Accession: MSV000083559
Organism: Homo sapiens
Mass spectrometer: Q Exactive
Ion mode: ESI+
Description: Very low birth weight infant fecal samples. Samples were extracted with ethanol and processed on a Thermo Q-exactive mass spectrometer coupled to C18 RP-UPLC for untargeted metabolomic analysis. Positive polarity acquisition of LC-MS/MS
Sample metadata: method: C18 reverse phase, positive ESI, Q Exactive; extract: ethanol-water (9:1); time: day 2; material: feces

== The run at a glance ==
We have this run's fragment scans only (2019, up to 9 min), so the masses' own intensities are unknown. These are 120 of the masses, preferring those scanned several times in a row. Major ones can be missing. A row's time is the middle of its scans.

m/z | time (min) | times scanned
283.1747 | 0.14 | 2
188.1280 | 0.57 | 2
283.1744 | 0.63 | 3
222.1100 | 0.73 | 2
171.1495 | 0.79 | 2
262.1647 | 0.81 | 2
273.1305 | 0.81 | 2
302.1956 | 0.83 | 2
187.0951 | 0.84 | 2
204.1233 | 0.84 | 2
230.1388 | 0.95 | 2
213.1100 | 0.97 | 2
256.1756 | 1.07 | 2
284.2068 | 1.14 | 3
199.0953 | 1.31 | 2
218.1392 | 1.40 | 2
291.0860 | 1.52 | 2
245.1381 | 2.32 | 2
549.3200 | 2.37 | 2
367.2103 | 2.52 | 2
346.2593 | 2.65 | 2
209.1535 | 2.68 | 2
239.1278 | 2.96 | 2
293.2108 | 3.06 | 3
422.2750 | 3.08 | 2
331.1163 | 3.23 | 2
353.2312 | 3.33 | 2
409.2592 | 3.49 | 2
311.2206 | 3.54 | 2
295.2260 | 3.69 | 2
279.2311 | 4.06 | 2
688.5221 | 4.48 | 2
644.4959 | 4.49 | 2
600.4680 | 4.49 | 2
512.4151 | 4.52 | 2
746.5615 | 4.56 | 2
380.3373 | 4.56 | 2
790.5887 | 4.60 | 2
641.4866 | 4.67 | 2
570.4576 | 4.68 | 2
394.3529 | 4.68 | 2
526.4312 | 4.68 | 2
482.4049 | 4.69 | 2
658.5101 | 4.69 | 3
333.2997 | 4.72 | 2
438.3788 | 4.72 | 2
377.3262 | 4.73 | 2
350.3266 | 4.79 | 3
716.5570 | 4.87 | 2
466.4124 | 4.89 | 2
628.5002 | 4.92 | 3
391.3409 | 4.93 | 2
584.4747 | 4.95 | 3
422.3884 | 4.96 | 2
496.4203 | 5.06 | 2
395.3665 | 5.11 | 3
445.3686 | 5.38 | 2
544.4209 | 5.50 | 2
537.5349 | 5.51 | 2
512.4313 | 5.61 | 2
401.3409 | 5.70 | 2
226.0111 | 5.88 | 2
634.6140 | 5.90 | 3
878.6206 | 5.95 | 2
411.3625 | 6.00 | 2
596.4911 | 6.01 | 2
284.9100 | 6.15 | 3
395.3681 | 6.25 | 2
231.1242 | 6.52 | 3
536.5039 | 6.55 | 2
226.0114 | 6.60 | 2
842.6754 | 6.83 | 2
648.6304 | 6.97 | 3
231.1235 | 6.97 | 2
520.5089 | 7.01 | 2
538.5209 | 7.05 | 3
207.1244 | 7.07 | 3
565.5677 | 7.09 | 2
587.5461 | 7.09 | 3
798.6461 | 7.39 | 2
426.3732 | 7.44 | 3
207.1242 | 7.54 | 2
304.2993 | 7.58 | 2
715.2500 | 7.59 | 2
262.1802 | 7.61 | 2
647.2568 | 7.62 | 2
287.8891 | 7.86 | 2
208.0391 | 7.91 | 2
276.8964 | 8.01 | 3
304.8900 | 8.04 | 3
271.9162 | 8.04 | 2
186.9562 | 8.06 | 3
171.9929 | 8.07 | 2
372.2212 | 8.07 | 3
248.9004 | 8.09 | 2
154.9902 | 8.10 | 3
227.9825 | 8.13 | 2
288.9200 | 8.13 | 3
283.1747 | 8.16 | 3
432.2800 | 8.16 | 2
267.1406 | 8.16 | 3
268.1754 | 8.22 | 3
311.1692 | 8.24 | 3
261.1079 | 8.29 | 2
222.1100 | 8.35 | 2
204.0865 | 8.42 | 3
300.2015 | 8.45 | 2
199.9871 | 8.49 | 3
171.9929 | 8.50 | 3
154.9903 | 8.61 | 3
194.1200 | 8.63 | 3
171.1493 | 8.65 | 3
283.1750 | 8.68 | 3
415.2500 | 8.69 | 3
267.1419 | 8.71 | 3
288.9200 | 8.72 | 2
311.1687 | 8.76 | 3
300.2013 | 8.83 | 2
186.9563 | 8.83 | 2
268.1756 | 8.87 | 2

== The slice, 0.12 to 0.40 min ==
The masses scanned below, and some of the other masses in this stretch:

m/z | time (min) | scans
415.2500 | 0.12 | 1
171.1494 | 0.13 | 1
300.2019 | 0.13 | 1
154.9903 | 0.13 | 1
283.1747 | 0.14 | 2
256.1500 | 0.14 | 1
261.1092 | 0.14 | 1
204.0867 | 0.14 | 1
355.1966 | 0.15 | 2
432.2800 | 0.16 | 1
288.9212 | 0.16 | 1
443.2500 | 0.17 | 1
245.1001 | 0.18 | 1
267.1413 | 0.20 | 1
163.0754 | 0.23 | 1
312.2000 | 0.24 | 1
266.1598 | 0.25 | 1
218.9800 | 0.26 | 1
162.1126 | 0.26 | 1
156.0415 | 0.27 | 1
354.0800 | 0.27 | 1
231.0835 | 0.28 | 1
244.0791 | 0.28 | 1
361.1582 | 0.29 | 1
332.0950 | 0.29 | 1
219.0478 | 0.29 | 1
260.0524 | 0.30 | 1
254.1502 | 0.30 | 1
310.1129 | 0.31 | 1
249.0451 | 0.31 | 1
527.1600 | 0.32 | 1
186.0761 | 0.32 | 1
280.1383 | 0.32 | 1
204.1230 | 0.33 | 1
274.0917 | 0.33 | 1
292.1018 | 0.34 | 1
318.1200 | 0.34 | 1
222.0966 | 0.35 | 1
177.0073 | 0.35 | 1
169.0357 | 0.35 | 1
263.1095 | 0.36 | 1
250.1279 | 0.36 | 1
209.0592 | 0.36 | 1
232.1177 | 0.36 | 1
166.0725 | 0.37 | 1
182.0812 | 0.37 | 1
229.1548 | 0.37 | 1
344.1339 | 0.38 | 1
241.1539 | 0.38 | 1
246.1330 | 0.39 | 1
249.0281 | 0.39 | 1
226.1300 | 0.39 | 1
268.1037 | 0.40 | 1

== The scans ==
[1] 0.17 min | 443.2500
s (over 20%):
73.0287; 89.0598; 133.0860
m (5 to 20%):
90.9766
C19H39O11+; most likely C19H38O11 as [M+H]+. No structure assigned. Confidence 0.76.
Chance of each structure for C19H38O11 [M+H]+:
O=COCCOCCOCCOCCOCCOCCOCCOCCOCCO (in silico), p=0.17
O=C(O)CCOCCOCCOCCOCCOCCOCCOCCOCCO, p=0.05
something else, p=0.78
Peak formulas, by exact mass:
133.0860 = C6H13O3+
89.0598 = C4H9O2+
73.0287 = C3H5O2+

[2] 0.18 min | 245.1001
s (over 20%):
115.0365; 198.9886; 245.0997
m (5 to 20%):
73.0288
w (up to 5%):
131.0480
C9H18NaO6+; most likely C9H18O6 as [M+Na]+. No structure assigned.

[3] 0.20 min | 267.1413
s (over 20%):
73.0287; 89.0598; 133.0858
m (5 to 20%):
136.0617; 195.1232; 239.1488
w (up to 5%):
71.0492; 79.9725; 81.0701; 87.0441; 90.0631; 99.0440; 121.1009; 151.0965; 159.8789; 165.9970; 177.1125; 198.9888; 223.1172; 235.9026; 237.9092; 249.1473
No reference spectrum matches. No formula scored well. Small ions: 89.0598 C4H9O2+, 73.0287 C3H5O2+.

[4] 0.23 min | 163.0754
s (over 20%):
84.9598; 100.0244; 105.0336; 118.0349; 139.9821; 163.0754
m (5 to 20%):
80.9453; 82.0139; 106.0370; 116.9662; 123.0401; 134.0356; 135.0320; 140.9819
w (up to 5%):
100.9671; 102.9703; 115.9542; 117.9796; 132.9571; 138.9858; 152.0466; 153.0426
Ion formula probably C10H11O2+. Much of the strong signal is not assigned to this ion.

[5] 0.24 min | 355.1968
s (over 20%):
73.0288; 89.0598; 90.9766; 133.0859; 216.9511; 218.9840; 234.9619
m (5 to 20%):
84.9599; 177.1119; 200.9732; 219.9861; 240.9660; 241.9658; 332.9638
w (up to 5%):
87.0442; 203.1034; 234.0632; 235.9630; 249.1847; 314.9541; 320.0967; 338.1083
Composition C15H31O9+; not identified further. This scan alone may not settle the call. Much of the strong signal is not assigned to this ion.

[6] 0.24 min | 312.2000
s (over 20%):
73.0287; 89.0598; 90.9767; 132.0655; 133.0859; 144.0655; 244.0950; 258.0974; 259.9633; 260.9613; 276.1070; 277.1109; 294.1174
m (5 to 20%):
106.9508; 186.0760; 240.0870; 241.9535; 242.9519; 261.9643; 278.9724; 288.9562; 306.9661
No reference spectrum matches. No formula scored well. Small ions: 89.0598 C4H9O2+, 73.0287 C3H5O2+.

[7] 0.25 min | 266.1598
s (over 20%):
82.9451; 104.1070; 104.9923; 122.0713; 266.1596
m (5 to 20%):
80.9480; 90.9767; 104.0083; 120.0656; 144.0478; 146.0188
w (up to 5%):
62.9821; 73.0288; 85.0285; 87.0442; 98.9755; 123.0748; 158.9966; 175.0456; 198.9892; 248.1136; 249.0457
Ion formula probably C11H24NO6+. This scan alone may not settle the call.

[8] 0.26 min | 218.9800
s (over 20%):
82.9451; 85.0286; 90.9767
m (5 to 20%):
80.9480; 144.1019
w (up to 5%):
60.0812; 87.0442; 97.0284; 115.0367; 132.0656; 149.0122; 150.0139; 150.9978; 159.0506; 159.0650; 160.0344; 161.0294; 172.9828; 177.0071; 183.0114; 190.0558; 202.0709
Likely inorganic or metal-containing ion. This scan alone may not settle the call. Confidence 0.78.

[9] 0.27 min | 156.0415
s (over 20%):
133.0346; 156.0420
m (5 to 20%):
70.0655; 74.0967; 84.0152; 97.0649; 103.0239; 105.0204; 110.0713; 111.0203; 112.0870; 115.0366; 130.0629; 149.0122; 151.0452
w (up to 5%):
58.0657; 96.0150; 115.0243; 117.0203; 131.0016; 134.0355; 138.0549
Ion formula probably C3H11NO4P+. This spectrum alone may not be enough to confirm it. Much of the strong signal is not assigned to this ion.

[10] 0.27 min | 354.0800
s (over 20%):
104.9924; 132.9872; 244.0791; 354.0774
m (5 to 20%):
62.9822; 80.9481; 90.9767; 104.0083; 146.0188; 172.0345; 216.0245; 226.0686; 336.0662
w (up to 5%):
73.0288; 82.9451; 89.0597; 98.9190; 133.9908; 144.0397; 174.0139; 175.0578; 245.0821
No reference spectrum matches. No formula scored well.

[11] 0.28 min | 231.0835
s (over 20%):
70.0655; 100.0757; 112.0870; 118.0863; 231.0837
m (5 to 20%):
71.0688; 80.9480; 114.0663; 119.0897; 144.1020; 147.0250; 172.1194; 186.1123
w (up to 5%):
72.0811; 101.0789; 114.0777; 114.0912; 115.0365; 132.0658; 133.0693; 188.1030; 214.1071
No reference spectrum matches. No formula scored well.

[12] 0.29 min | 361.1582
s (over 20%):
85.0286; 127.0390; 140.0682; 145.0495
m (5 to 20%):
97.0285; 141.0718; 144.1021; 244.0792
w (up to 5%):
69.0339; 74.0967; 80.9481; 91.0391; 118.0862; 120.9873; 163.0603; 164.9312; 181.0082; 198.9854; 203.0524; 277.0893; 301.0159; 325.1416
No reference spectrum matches. Formula candidates: C13H26N2NaO8+, score 0.15. Small ions: 85.0286 C4H5O2+.

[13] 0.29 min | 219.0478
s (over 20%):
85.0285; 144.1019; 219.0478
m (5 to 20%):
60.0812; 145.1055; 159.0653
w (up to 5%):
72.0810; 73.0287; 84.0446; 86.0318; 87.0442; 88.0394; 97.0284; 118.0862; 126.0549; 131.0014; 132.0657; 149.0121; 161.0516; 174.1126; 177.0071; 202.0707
Ion formula probably C6H12NaO7+. This scan alone may not settle the call.

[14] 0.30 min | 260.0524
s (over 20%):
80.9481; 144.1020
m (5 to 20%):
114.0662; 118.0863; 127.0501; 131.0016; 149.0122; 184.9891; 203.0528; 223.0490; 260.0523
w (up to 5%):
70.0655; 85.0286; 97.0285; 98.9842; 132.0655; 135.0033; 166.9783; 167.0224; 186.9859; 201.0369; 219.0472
Ion formula probably C6H15NO8P+. This scan alone may not settle the call. Much of the strong signal is not assigned to this ion.

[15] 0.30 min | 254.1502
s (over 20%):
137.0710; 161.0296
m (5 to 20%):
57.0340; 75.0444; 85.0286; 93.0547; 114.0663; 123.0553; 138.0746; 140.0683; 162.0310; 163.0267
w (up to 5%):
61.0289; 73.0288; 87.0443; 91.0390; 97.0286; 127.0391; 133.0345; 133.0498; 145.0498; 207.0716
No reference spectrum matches. Formula candidates: C12H20N3O3+, score 0.19. Small ions: 93.0547 C3H9O3+, 85.0286 C4H5O2+, 75.0444 C3H7O2+, 57.0340 C3H5O+.

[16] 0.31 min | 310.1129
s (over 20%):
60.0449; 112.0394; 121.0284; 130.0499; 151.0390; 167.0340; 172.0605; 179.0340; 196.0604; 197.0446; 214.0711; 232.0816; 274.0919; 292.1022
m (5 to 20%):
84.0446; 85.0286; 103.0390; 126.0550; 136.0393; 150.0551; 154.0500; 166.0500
C11H19NO9, seen as [M+H]+. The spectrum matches N-acetylneuraminate, CC(=O)NC1C(O)CC(O)(C(=O)O)OC1C(O)C(O)CO (MSI level 2). Alternative with the same formula: Aceneuramic acid (CC(=O)NC(C(O)CC(=O)C(=O)O)C(O)C(O)C(O)CO).
Peak formulas, by exact mass:
292.1022 = C11H18NO8+ loss of H2O
274.0919 = C11H16NO7+ loss of 2 H2O
232.0816 = C9H14NO6+ loss of C2H6O3
214.0711 = C9H12NO5+
197.0446 = C9H9O5+
196.0604 = C9H10NO4+
179.0340 = C9H7O4+
172.0605 = C7H10NO4+ loss of C4H10O5
167.0340 = C8H7O4+
166.0500 = C8H8NO3+
154.0500 = C7H8NO3+
151.0390 = C8H7O3+
150.0551 = C8H8NO2+
136.0393 = C7H6NO2+
130.0499 = C5H8NO3+ loss of C6H12O6
126.0550 = C6H8NO2+ loss of C5H12O7
121.0284 = C7H5O2+
112.0394 = C5H6NO2+ loss of C6H14O7
103.0390 = C4H7O3+
85.0286 = C4H5O2+
84.0446 = C4H6NO+
60.0449 = C2H6NO+

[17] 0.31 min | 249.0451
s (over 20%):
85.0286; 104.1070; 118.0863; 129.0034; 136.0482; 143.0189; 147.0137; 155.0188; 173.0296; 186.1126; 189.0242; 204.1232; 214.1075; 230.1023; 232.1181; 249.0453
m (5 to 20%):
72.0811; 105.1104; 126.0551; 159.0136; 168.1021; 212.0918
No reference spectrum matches. No formula scored well. Mass differences fit C2H4O2 to 189.0242.

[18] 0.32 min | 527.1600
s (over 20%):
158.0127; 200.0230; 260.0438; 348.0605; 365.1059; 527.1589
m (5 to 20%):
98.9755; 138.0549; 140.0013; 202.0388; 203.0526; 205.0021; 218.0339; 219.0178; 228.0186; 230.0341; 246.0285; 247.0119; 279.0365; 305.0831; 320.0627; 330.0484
Composition C18H32NaO16+; not identified further. This scan alone may not settle the call. Confidence 0.98.
Peak formulas, by exact mass:
527.1589 = C18H32NaO16+ precursor
365.1059 = C12H22NaO11+ loss of C6H10O5
305.0831 = C10H18NaO9+
279.0365 = C9H11O10+
203.0526 = C6H12NaO6+

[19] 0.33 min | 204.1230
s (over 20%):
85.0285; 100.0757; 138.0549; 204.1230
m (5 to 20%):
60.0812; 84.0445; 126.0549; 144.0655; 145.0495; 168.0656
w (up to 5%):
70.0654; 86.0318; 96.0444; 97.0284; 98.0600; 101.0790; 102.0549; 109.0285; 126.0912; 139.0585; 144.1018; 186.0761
[M]+ of C9H18NO4; a weak lead is Acetylcarnitine, CC(=O)OC(CC(=O)O)C[N+](C)(C)C or something close to it. Confidence 0.57. Class: Fatty Acyls.
Peak formulas, by exact mass:
204.1230 = C9H18NO4+ precursor
145.0495 = C6H9O4+ loss of C3H9N
144.0655 = C6H10NO3+ loss of C3H8O
138.0549 = C7H8NO2+
126.0549 = C6H8NO2+
100.0757 = C5H10NO+ loss of C4H8O3
85.0285 = C4H5O2+ loss of C5H13NO2
84.0445 = C4H6NO+ loss of C5H12O3
60.0812 = C3H10N+ loss of C6H8O4

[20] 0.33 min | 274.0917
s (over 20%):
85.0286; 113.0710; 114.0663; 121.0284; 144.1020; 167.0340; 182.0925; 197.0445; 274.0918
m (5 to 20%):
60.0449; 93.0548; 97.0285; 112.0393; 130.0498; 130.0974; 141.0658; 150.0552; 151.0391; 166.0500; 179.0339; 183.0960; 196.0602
Elutes with scan 16, and together they fit one molecule, C11H19NO9, as [M+H]+ there and [M+H-2H2O]+ here. The ion is then C11H16NO7+.
Peak formulas, by exact mass:
274.0918 = C11H16NO7+ precursor
197.0445 = C9H9O5+ loss of C2H7NO2
196.0602 = C9H10NO4+ loss of C2H6O3
179.0339 = C9H7O4+
167.0340 = C8H7O4+ loss of C3H9NO3
166.0500 = C8H8NO3+ loss of C3H8O4
151.0391 = C8H7O3+ loss of C3H9NO4
150.0552 = C8H8NO2+ loss of C3H8O5
144.1020 = C7H14NO2+ loss of C4H2O5
130.0498 = C5H8NO3+ loss of C6H8O4
121.0284 = C7H5O2+ loss of C4H11NO5
112.0393 = C5H6NO2+ loss of C6H10O5
97.0285 = C5H5O2+ loss of C6H11NO5
93.0548 = C3H9O3+ loss of C8H7NO4
85.0286 = C4H5O2+ loss of C7H11NO5
60.0449 = C2H6NO+

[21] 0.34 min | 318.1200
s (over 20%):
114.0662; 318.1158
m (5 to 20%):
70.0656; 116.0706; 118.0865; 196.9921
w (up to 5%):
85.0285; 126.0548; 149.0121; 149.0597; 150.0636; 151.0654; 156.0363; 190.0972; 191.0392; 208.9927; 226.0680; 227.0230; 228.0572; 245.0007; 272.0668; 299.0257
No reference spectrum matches. No formula scored well. Small ions: 118.0865 C5H12NO2+, 116.0706 C5H10NO2+, 85.0285 C4H5O2+, 70.0656 C4H8N+.

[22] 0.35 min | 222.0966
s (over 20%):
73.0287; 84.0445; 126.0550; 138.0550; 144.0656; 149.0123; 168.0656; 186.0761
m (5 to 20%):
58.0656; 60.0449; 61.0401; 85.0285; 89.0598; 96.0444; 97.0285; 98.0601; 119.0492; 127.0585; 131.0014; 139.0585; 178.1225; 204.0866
Likely N-acetylglucosamine, CC(=O)NC1C(O)OC(CO)C(O)C1O or a close isomer (C8H15NO6, [M+H]+). Confidence 0.72. Class: Organooxygen compounds.
Peak formulas, by exact mass:
204.0866 = C8H14NO5+ loss of H2O
186.0761 = C8H12NO4+ loss of 2 H2O
168.0656 = C8H10NO3+ loss of 3 H2O
144.0656 = C6H10NO3+ loss of C2H6O3
138.0550 = C7H8NO2+
126.0550 = C6H8NO2+
98.0601 = C5H8NO+ loss of C3H8O5
97.0285 = C5H5O2+
96.0444 = C5H6NO+
89.0598 = C4H9O2+ loss of C4H7NO4
85.0285 = C4H5O2+ loss of C4H11NO4
84.0445 = C4H6NO+ loss of C4H10O5
73.0287 = C3H5O2+ loss of C5H11NO4
60.0449 = C2H6NO+ loss of C6H10O5
58.0656 = C3H8N+ loss of C5H8O6

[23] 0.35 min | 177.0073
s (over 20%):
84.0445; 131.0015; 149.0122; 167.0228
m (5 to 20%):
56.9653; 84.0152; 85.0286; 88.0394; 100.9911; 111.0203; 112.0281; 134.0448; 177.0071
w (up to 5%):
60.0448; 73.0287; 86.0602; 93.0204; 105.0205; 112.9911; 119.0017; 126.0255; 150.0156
Likely metal adduct ion. Confidence 0.70.

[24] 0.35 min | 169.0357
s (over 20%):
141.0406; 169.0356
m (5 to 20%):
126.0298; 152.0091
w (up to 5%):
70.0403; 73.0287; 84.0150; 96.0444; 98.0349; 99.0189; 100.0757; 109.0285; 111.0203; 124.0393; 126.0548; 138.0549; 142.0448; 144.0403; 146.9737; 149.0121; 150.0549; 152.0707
[M+H]+ of C5H4N4O3; best candidate, uncertain: Uric acid, O=c1[nH]c(=O)c2[nH]c(O)nc2[nH]1. This scan alone may not settle the call. Confidence 0.52.
Chance of each structure for C5H4N4O3 [M+H]+:
Uric acid, O=c1[nH]c(=O)c2[nH]c(O)nc2[nH]1, p=0.52
2,4-dihydro-1H-pyrazolo[4,3-d]pyrimidine-3,5,7-trione, O=c1[nH]c(=O)c2[nH][nH]c(=O)c2[nH]1, p=0.04
something else, p=0.44
Peak formulas, by exact mass:
169.0356 = C5H5N4O3+ precursor
141.0406 = C4H5N4O2+ loss of CO
126.0298 = C4H4N3O2+ loss of HNCO
99.0189 = C3H3N2O2+ loss of C2H2N2O
98.0349 = C3H4N3O+ loss of C2HNO2

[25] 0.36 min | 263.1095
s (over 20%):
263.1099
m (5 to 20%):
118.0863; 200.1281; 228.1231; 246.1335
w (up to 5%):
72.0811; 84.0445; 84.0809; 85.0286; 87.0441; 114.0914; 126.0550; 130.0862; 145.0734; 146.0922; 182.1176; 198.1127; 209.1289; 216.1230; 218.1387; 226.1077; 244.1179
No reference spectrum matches. No formula scored well. Small ions: 146.0922 C5H12N3O2+, 118.0863 C5H12NO2+, 87.0441 C4H7O2+, 85.0286 C4H5O2+.

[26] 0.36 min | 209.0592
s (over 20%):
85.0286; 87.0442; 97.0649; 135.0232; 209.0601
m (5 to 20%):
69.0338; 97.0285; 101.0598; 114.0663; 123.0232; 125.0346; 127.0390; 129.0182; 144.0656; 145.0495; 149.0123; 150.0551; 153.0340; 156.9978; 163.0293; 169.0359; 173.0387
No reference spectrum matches. Formula candidates: C14H9O2+, score 0.55; C6H13N2O4S+, score 0.45. Mass differences fit 2 H2O to 173.0387. Small ions: 87.0442 C4H7O2+, 85.0286 C4H5O2+, 69.0338 C4H5O+.

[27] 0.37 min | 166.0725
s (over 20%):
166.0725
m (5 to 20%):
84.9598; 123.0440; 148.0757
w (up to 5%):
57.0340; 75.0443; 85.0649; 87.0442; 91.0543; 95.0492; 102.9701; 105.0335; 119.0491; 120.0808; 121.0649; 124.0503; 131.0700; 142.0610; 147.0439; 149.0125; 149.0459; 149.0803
Ion formula probably C6H8N5O+. Another ion of the same compound would help confirm this.

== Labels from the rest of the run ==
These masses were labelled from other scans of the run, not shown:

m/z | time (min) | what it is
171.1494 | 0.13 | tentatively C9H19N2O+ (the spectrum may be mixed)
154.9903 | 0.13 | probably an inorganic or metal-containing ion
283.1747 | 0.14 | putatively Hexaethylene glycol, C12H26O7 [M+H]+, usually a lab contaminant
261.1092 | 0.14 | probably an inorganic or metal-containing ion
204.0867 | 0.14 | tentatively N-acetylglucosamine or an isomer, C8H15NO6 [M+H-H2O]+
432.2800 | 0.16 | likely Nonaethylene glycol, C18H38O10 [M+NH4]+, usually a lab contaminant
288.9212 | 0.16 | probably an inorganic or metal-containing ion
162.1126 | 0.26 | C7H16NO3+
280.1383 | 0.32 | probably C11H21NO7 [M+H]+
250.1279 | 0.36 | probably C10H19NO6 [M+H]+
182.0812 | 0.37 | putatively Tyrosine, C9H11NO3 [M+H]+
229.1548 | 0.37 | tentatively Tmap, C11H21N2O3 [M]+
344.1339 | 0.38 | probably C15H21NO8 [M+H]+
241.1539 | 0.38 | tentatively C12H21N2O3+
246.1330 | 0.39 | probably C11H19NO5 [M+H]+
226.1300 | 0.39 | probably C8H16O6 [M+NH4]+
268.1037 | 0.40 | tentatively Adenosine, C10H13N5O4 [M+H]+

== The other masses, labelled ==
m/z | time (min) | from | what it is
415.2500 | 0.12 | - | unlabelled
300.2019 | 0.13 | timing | probably [M+NH4]+ of the molecule that gives 283.1747 (putatively Hexaethylene glycol), usually a lab contaminant
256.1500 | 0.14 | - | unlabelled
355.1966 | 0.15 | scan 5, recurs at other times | probably C15H31O9+ (the spectrum may be mixed) (perhaps background, or a peak's tail)
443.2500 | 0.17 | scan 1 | probably C19H38O11 [M+H]+
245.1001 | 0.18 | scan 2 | probably C9H18O6 [M+Na]+
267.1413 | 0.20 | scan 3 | unlabelled
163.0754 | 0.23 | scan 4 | tentatively C10H11O2+ (the spectrum may be mixed)
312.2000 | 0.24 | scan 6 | unlabelled
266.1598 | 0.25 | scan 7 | tentatively C11H24NO6+
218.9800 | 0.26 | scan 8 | probably an inorganic or metal-containing ion
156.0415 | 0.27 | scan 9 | tentatively C3H11NO4P+ (the spectrum may be mixed)
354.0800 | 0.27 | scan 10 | unlabelled
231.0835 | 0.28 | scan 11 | unlabelled
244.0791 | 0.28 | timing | probably [M+Na]+ of the molecule that gives 222.0966 (likely N-acetylglucosamine or an isomer)
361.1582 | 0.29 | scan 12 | unlabelled
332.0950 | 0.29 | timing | probably [M+Na]+ of the molecule that gives 310.1129 (putatively N-acetylneuraminate or an isomer)
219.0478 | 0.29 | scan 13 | tentatively C6H12NaO7+
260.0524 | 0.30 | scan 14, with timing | tentatively C6H15NO8P+ (the spectrum may be mixed), though it may just be [M+K]+ of the molecule that gives 222.0966 (likely N-acetylglucosamine or an isomer)
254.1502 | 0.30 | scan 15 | unlabelled
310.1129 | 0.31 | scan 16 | putatively N-acetylneuraminate or an isomer, C11H19NO9 [M+H]+
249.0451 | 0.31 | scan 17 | unlabelled
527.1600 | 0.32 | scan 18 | probably C18H32NaO16+
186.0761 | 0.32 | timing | probably [M+H-2H2O]+ of the molecule that gives 222.0966 (likely N-acetylglucosamine or an isomer)
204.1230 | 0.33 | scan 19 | tentatively Acetylcarnitine or an isomer, C9H18NO4 [M]+
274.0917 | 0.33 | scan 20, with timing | probably [M+H-2H2O]+ of the molecule that gives 310.1129 (putatively N-acetylneuraminate or an isomer)
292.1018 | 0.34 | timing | probably [M+H-H2O]+ of the molecule that gives 310.1129 (putatively N-acetylneuraminate or an isomer)
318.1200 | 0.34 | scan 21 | unlabelled
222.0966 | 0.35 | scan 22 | likely N-acetylglucosamine or an isomer, C8H15NO6 [M+H]+
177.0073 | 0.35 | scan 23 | probably a metal adduct ion
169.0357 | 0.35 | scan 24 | tentatively Uric acid, C5H4N4O3 [M+H]+
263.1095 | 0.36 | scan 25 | unlabelled
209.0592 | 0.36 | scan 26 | unlabelled
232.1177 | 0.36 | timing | probably [M+H-H2O]+ of the molecule that gives 250.1279 (C10H19NO6)
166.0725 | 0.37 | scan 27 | tentatively C6H8N5O+
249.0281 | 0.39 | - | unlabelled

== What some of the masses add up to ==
- At 0.14 min, 2 masses probably come from one molecule, putatively Hexaethylene glycol (C12H26O7), usually a lab contaminant: 283.1747 [M+H]+ and 300.2019 [M+NH4]+.
- At 0.31 min, 4 masses probably come from one molecule, putatively N-acetylneuraminate or an isomer (C11H19NO9): 310.1129 [M+H]+, 332.0950 [M+Na]+, 292.1018 [M+H-H2O]+ and 274.0917 [M+H-2H2O]+.
- At 0.35 min, 3 masses probably come from one molecule, likely N-acetylglucosamine or an isomer (C8H15NO6): 222.0966 [M+H]+, 244.0791 [M+Na]+ and 186.0761 [M+H-2H2O]+.
- At 0.36 min, 2 masses probably come from one molecule, C10H19NO6: 250.1279 [M+H]+ and 232.1177 [M+H-H2O]+.